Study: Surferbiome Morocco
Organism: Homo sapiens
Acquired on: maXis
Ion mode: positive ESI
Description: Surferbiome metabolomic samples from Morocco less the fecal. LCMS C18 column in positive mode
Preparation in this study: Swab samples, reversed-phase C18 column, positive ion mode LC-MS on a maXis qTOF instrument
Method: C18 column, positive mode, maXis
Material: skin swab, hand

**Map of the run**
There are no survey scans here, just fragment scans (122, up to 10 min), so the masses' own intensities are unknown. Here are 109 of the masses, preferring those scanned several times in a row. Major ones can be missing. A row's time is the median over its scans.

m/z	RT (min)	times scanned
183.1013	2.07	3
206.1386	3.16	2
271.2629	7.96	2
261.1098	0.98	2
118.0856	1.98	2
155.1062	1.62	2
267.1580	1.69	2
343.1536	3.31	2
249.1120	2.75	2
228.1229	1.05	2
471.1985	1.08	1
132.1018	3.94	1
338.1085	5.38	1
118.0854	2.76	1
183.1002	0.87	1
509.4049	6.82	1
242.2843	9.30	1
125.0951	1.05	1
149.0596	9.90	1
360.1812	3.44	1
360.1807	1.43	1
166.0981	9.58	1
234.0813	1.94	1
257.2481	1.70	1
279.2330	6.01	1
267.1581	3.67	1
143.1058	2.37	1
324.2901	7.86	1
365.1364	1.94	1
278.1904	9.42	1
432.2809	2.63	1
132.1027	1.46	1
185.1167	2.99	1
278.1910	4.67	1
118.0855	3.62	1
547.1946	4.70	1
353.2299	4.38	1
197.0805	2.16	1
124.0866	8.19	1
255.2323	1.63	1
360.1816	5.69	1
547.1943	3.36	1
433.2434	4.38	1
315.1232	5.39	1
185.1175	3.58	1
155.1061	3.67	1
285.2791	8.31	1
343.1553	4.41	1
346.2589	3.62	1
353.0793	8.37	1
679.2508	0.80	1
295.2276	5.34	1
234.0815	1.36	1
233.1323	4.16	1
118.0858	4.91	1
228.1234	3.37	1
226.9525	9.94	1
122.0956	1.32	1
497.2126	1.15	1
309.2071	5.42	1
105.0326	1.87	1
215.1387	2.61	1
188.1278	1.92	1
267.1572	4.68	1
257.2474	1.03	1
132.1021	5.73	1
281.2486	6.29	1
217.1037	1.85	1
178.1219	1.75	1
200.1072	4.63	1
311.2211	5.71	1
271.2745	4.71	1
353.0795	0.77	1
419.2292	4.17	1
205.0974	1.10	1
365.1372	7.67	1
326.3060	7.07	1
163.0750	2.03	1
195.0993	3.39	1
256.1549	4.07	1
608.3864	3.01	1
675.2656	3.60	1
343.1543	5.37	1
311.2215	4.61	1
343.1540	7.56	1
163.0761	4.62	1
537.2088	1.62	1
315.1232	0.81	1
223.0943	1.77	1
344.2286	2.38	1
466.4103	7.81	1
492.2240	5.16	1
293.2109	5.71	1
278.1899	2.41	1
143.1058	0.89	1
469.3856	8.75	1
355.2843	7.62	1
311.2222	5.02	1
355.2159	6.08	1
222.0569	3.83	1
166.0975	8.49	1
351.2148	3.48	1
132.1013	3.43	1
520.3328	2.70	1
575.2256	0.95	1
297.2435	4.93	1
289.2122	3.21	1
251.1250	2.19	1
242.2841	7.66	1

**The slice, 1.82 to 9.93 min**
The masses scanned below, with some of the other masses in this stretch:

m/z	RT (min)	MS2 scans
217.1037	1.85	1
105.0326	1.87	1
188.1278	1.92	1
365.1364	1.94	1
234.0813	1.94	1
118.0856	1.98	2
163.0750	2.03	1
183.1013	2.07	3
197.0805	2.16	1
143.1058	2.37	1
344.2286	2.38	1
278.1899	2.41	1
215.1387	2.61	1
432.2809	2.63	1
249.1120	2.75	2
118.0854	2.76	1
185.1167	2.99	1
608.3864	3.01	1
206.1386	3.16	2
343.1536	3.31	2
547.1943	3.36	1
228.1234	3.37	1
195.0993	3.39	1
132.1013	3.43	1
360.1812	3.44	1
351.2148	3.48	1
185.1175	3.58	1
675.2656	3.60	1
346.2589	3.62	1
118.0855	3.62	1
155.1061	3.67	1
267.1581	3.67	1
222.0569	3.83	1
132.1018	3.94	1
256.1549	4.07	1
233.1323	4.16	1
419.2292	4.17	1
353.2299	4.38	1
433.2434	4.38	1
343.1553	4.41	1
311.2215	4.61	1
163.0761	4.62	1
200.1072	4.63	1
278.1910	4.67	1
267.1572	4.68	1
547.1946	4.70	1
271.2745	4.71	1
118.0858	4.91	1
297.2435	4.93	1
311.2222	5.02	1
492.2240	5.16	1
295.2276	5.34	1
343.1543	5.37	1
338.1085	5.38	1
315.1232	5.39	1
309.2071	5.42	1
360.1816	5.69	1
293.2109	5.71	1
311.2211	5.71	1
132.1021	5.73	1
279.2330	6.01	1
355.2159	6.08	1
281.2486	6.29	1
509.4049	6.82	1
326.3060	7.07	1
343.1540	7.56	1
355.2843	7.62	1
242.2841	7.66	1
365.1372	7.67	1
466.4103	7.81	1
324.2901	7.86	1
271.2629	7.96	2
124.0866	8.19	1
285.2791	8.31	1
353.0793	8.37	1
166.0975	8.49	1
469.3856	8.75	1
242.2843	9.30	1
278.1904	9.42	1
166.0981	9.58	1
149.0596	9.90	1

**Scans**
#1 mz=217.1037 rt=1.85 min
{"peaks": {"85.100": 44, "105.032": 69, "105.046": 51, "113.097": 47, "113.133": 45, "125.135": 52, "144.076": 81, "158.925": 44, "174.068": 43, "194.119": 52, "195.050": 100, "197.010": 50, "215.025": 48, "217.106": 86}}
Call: By mass alone: 144.076 C5H10N3O2+, 125.135 C9H17+.

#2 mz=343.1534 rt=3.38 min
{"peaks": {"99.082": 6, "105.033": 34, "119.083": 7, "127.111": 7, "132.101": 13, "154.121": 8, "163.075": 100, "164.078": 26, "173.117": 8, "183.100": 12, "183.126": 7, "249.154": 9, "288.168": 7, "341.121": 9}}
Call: Tentatively Di(propylene glycol) dibenzoate, CC(COCC(C)OC(=O)c1ccccc1)OC(=O)c1ccccc1 or a related isomer (C20H22O5, [M+H]+). Estimated probability 0.58.
Peaks:
- 173.117 = C9H17O3+
- 163.075 = C10H11O2+
- 105.033 = C7H5O+
- 99.082 = C6H11O+
Possible structures for C20H22O5 [M+H]+ (probability):
- Di(propylene glycol) dibenzoate, CC(COCC(C)OC(=O)c1ccccc1)OC(=O)c1ccccc1, p=0.43
- not listed, p=0.57

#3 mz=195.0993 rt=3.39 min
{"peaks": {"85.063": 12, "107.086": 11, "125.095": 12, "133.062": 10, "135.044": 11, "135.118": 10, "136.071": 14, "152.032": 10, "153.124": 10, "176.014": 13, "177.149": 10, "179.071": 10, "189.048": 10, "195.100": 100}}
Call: Tentative composition C9H16NaO3+. Another ion of the same compound would help confirm this.

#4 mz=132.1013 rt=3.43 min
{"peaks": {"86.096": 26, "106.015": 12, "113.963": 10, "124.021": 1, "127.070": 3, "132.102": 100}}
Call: Tentatively Leucine, CC(C)CC(N)C(=O)O or a related isomer (C6H13NO2, [M+H]+). A better scan would help confirm this. Estimated probability 0.53.
Peaks:
- 132.102 = precursor
- 86.096 = C5H12N+ (CH2O2 lost)

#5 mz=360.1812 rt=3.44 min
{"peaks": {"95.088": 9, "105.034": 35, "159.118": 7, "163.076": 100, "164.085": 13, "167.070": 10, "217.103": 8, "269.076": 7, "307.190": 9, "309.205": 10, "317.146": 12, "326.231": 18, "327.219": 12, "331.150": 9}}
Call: Tentative composition C20H26NO5+. A better scan would help confirm this. Estimated probability 0.80.
Peaks:
- 217.103 = C17H13+
- 167.070 = C9H11O3+
- 163.076 = C10H11O2+
- 159.118 = C12H15+
- 105.034 = C7H5O+
- 95.088 = C7H11+

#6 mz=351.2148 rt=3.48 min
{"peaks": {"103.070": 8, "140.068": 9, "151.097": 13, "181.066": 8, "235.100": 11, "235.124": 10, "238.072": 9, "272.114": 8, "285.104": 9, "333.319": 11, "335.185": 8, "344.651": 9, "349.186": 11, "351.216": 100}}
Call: Tentative composition C20H31O5+. A better scan would help confirm this.

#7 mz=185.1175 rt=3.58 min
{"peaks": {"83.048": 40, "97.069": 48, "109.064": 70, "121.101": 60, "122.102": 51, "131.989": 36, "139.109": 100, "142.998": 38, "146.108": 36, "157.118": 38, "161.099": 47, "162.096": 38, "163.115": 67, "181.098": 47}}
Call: The ion is C10H17O3+. A better scan would help confirm this. Much of the strong signal is not assigned to this ion.

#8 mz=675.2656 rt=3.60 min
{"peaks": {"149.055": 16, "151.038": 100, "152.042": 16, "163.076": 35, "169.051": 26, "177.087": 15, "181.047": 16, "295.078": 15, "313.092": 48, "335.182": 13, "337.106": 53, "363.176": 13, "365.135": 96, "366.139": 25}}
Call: Likely formula C34H42O14 ([M+H]+, ion C34H43O14+). A better scan would help confirm this. Estimated probability 0.86.
Peaks:
- 363.176 = C27H23O+
- 335.182 = C26H23+
- 313.092 = C14H17O8+
- 295.078 = C21H11O2+
- 169.051 = C8H9O4+
- 163.076 = C10H11O2+
Possible structures for C34H42O14 [M+H]+ (probability):
- COc1cc(CC(CO)C(CO)Cc2ccc(OC3OC(COC(=O)c4ccc(O)c(OC)c4)C(O)C(O)C3O)c(OC)c2)ccc1O, p=0.39
- not listed, p=0.61

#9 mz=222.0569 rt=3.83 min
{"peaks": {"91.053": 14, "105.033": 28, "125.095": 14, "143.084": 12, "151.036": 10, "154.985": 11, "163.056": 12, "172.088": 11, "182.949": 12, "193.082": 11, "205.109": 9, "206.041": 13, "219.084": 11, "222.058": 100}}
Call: Tentative composition C9H13NNaO2S+. Another ion of the same compound would help confirm this.

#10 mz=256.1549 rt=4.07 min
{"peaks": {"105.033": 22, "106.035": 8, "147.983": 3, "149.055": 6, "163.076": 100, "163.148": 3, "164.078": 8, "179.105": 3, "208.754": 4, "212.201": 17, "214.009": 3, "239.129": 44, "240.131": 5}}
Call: Likely formula C13H18O4 ([M+NH4]+, ion C13H22NO4+). A better scan would help confirm this. Estimated probability 0.90.
Peaks:
- 239.129 = C13H19O4+ (NH3 lost)
- 163.076 = C10H11O2+

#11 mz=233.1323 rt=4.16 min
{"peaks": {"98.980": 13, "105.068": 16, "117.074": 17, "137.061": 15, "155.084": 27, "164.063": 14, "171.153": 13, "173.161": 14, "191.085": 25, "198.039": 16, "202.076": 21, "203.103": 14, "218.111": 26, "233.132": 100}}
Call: Precursor loses C3H6 to 191.085, C6H6 to 155.084.

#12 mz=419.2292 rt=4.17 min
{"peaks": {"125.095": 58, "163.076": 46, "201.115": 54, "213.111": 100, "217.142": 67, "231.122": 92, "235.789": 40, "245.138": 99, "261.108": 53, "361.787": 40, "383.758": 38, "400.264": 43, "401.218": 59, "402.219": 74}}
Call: Tentative composition C20H35O9+. A better scan would help confirm this.

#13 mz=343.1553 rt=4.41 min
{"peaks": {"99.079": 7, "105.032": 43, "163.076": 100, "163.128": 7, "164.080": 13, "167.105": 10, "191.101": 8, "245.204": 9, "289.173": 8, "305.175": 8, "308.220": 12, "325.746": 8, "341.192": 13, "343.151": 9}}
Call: [M+H]+ of C20H22O5; best candidate, uncertain: Di(propylene glycol) dibenzoate, CC(COCC(C)OC(=O)c1ccccc1)OC(=O)c1ccccc1. Estimated probability 0.52.
Peaks:
- 163.076 = C10H11O2+
Possible structures for C20H22O5 [M+H]+ (probability):
- Di(propylene glycol) dibenzoate, CC(COCC(C)OC(=O)c1ccccc1)OC(=O)c1ccccc1, p=0.52
- 2-(2-benzoyloxypropoxy)propyl benzoate, CC(COC(=O)c1ccccc1)OCC(C)OC(=O)c1ccccc1, p=0.07
- 3-(3-benzoyloxypropoxy)propyl benzoate, O=C(OCCCOCCCOC(=O)c1ccccc1)c1ccccc1, p=0.07
- not listed, p=0.34

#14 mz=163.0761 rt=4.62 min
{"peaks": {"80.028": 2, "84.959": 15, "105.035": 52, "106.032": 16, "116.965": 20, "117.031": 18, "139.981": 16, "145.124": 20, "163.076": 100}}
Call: Likely formula C10H10O2 ([M+H]+, ion C10H11O2+).

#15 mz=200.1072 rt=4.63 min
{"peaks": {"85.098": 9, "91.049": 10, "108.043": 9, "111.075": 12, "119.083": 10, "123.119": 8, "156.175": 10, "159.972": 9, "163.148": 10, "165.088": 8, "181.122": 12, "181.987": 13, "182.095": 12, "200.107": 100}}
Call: Tentative composition C13H14NO+. A better scan would help confirm this.

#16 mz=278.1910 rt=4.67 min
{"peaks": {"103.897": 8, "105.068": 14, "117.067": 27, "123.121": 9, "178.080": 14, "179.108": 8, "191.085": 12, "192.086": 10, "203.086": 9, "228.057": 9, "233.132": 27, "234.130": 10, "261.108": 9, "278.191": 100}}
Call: Tentative composition C20H24N+.

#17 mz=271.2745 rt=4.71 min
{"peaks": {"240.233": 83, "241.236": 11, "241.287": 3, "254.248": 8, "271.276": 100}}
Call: Tentative composition C16H35N2O+. A better scan would help confirm this. Estimated probability 0.68.
Peaks:
- 271.276 = precursor
- 254.248 = C16H32NO+ (NH3 lost)
- 240.233 = C15H30NO+ (CH5N lost)

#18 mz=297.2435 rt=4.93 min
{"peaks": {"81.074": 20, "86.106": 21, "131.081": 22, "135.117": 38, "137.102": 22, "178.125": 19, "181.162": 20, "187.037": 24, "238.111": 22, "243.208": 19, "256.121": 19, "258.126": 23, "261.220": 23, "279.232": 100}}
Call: Tentative composition C18H33O3+. Much of the strong signal is not assigned to this ion.

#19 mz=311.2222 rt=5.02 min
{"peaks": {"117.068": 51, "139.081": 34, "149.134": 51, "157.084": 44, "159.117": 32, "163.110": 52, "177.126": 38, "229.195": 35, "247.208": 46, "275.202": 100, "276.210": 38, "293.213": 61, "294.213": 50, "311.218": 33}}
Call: Tentative composition C18H31O4+.

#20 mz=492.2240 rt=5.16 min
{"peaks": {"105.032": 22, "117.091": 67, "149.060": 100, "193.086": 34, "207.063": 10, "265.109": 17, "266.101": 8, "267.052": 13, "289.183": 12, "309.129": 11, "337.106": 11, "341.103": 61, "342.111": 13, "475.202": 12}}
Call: Precursor loses NH3 to 475.202.

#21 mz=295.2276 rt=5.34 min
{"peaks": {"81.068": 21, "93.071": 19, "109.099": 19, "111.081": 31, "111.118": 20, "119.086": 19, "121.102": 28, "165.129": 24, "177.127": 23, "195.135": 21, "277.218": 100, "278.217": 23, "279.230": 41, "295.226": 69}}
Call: The ion is C18H31O3+.

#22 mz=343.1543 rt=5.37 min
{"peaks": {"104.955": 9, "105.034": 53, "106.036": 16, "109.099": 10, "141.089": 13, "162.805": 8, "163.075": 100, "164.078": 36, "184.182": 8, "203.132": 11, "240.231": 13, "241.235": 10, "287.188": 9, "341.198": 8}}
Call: Tentative composition C20H23O5+.

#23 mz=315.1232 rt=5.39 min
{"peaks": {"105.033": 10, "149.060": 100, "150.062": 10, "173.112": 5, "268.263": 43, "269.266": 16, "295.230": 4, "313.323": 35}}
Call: Likely Diethylene glycol dibenzoate, O=C(OCCOCCOC(=O)c1ccccc1)c1ccccc1 (C18H18O5, [M+H]+).

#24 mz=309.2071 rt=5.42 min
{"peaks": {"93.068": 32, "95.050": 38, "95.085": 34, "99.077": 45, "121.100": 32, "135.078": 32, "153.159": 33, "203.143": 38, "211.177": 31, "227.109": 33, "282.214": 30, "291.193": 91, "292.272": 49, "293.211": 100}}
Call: The ion is C18H29O4+. A better scan would help confirm this. Much of the strong signal is not assigned to this ion.

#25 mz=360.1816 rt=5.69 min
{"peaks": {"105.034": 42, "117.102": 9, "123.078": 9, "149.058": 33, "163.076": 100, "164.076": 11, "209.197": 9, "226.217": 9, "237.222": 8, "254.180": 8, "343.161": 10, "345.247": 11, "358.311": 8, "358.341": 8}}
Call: Tentative composition C20H26NO5+. A better scan would help confirm this. Estimated probability 0.87.
Peaks:
- 163.076 = C10H11O2+
- 105.034 = C7H5O+

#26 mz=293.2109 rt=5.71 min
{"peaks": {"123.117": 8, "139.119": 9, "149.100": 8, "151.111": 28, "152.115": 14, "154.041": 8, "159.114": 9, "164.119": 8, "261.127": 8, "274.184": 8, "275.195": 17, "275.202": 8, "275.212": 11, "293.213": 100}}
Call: Tentative composition C18H29O3+. A better scan would help confirm this.

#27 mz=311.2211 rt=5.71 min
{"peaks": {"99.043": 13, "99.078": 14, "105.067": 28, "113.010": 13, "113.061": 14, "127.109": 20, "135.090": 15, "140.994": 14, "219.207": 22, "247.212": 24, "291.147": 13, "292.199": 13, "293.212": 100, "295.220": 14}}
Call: Tentative composition C18H31O4+. A better scan would help confirm this. Much of the strong signal is not assigned to this ion.

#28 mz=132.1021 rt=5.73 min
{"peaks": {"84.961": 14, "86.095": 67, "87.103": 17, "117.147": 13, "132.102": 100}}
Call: The ion is C6H14NO2+.

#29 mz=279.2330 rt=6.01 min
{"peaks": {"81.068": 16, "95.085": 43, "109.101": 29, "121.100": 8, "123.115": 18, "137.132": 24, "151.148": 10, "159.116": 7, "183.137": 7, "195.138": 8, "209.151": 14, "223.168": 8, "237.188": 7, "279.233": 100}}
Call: The ion is C18H31O2+. A better scan would help confirm this.

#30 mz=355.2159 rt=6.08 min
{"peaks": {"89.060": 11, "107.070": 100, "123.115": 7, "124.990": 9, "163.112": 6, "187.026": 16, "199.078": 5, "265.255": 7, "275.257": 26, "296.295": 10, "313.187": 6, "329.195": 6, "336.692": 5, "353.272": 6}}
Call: Tentatively 2-(2-dodecoxyethoxy)ethyl hydrogen sulfate, CCCCCCCCCCCCOCCOCCOS(=O)(=O)O or a related isomer (C16H34O6S, [M+H]+). Estimated probability 0.63. Class: Organic sulfuric acids and derivatives. A better scan would help confirm this.
Peaks:
- 163.112 = C11H15O+
- 124.990 = C2H5O4S+
- 107.070 = C4H11O3+
- 89.060 = C4H9O2+

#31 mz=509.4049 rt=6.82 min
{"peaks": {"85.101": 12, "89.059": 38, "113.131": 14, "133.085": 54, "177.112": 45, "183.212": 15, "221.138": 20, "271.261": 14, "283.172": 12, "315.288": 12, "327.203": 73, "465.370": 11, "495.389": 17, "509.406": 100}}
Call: Likely formula C27H56O8 ([M+H]+, ion C27H57O8+). Estimated probability 0.85.
Peaks:
- 509.406 = precursor
- 495.389 = C26H55O8+ (CH2 lost)
- 327.203 = C14H31O8+
- 183.212 = C13H27+
- 85.101 = C6H13+
Possible structures for C27H56O8 [M+H]+ (probability):
- CCCCCCCCCCCCCOCCOCCOCCOCCOCCOCCOCCO, p=0.27
- CC(C)CCCCCCCCCCOCCOCCOCCOCCOCCOCCOCCO, p=0.11
- not listed, p=0.62

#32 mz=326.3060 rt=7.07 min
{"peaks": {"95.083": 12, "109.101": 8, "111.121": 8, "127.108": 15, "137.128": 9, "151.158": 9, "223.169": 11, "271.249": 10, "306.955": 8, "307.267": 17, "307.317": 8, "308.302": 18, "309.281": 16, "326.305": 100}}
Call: Tentative composition C20H40NO2+.

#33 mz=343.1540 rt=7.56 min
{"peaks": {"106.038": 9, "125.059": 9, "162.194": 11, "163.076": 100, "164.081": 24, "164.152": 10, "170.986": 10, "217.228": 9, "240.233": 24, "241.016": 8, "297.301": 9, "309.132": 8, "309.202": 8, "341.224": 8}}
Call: Tentatively Di(propylene glycol) dibenzoate, CC(COCC(C)OC(=O)c1ccccc1)OC(=O)c1ccccc1 or a related isomer (C20H22O5, [M+H]+). A better scan would help confirm this. Estimated probability 0.68.
Peaks:
- 163.076 = C10H11O2+
- 125.059 = C7H9O2+
Possible structures for C20H22O5 [M+H]+ (probability):
- Di(propylene glycol) dibenzoate, CC(COCC(C)OC(=O)c1ccccc1)OC(=O)c1ccccc1, p=0.49
- 2-(2-benzoyloxypropoxy)propyl benzoate, CC(COC(=O)c1ccccc1)OCC(C)OC(=O)c1ccccc1, p=0.06
- 3-(3-benzoyloxypropoxy)propyl benzoate, O=C(OCCCOCCCOC(=O)c1ccccc1)c1ccccc1, p=0.06
- not listed, p=0.39

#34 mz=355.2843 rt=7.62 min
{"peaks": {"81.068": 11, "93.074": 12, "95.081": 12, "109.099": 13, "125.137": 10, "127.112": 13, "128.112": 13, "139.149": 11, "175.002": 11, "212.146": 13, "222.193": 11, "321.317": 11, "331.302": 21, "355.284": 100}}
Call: Tentative composition C21H39O4+. The call may need more than this one scan.

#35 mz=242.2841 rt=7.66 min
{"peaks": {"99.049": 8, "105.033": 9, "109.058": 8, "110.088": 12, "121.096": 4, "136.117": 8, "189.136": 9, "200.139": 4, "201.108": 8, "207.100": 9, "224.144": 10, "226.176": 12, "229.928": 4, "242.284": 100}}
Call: Tentative composition C16H36N+. A better scan would help confirm this.

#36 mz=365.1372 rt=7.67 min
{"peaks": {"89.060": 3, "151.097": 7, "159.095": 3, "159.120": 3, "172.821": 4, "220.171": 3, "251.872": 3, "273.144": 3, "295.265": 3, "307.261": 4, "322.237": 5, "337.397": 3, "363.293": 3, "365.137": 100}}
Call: Tentative composition C20H22NaO5+. Another ion of the same compound would help confirm this.

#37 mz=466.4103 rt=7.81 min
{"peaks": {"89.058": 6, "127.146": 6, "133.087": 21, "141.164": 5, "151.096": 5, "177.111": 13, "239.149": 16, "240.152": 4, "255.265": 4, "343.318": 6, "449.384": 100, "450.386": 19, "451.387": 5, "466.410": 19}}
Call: Likely formula C25H52O6 ([M+NH4]+, ion C25H56NO6+). Estimated probability 0.77.
Peaks:
- 466.410 = precursor
- 449.384 = C25H53O6+ (NH3 lost)
- 239.149 = C10H23O6+
- 141.164 = C10H21+
Possible structures for C25H52O6 [M+NH4]+ (probability):
- CCCCCCCCCCCCCCCOCCOCCOCCOCCOCCO, p=0.48
- CC(C)CCCC(C)CCCC(C)CCOCCOCCOCCOCCOCCO, p=0.04
- not listed, p=0.48

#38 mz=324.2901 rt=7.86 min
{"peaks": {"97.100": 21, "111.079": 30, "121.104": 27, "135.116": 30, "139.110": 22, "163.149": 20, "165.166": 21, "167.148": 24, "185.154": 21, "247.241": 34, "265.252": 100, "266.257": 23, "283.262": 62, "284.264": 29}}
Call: The ion is C20H38NO2+. A better scan would help confirm this.

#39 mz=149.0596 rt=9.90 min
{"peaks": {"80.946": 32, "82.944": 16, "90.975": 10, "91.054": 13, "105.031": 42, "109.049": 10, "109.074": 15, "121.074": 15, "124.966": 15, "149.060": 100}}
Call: Tentative composition C9H9O2+. May be an in-source fragment.

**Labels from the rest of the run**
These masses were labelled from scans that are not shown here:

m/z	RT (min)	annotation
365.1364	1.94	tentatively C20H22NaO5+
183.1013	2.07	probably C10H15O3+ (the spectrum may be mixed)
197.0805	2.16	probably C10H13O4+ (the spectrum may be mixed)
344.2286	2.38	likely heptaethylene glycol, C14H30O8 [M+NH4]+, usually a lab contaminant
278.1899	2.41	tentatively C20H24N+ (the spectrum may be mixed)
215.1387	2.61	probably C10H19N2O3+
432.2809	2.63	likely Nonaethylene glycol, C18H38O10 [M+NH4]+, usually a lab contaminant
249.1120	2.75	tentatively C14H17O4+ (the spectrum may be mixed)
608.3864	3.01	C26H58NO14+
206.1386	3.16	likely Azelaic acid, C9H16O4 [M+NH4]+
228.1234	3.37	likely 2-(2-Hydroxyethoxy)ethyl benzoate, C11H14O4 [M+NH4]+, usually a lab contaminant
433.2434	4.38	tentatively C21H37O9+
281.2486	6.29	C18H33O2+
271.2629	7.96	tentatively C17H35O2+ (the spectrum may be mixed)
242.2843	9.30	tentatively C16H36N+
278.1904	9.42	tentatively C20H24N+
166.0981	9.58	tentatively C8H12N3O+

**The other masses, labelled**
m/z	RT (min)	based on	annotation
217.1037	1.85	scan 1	not assigned
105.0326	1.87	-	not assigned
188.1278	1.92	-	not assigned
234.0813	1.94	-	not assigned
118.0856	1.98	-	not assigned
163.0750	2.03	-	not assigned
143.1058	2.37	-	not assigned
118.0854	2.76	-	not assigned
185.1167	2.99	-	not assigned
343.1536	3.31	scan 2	tentatively Di(propylene glycol) dibenzoate or an isomer, C20H22O5 [M+H]+, usually a lab contaminant
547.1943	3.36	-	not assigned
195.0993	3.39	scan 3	tentatively C9H16NaO3+
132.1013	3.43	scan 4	tentatively Leucine or an isomer, C6H13NO2 [M+H]+
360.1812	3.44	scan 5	tentatively C20H26NO5+
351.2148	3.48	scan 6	tentatively C20H31O5+
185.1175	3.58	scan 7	probably C10H17O3+ (the spectrum may be mixed)
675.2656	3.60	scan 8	probably C34H42O14 [M+H]+
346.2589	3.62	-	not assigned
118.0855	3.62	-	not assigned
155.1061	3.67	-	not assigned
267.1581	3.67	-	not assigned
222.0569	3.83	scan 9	tentatively C9H13NNaO2S+
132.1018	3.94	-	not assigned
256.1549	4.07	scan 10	probably C13H18O4 [M+NH4]+
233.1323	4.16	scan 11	not assigned
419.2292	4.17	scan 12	tentatively C20H35O9+
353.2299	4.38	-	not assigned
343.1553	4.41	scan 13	tentatively Di(propylene glycol) dibenzoate, C20H22O5 [M+H]+, usually a lab contaminant
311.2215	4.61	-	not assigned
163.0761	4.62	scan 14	probably C10H10O2 [M+H]+
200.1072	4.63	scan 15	tentatively C13H14NO+
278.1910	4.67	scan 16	tentatively C20H24N+
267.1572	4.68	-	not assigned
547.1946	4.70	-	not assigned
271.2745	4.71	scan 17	tentatively C16H35N2O+
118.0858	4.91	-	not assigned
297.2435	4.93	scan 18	tentatively C18H33O3+ (the spectrum may be mixed)
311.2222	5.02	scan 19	tentatively C18H31O4+
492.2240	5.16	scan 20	not assigned
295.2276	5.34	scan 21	probably C18H31O3+
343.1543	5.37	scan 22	tentatively C20H23O5+
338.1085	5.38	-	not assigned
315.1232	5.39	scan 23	likely Diethylene glycol dibenzoate, C18H18O5 [M+H]+, usually a lab contaminant
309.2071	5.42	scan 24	probably C18H29O4+ (the spectrum may be mixed)
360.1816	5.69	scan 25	tentatively C20H26NO5+
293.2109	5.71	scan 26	tentatively C18H29O3+
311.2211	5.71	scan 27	tentatively C18H31O4+ (the spectrum may be mixed)
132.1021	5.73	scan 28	probably C6H14NO2+
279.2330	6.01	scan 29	probably C18H31O2+
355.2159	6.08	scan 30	tentatively 2-(2-dodecoxyethoxy)ethyl hydrogen sulfate or an isomer, C16H34O6S [M+H]+, usually a lab contaminant
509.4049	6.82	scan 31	probably C27H56O8 [M+H]+
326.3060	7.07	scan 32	tentatively C20H40NO2+
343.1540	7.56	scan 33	tentatively Di(propylene glycol) dibenzoate or an isomer, C20H22O5 [M+H]+, usually a lab contaminant
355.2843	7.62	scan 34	tentatively C21H39O4+
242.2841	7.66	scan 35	tentatively C16H36N+
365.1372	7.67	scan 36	tentatively C20H22NaO5+
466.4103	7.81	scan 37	probably C25H52O6 [M+NH4]+
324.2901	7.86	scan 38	probably C20H38NO2+
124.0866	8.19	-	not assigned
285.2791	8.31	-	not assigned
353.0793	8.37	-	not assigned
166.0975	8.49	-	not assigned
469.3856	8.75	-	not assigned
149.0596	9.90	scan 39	tentatively C9H9O2+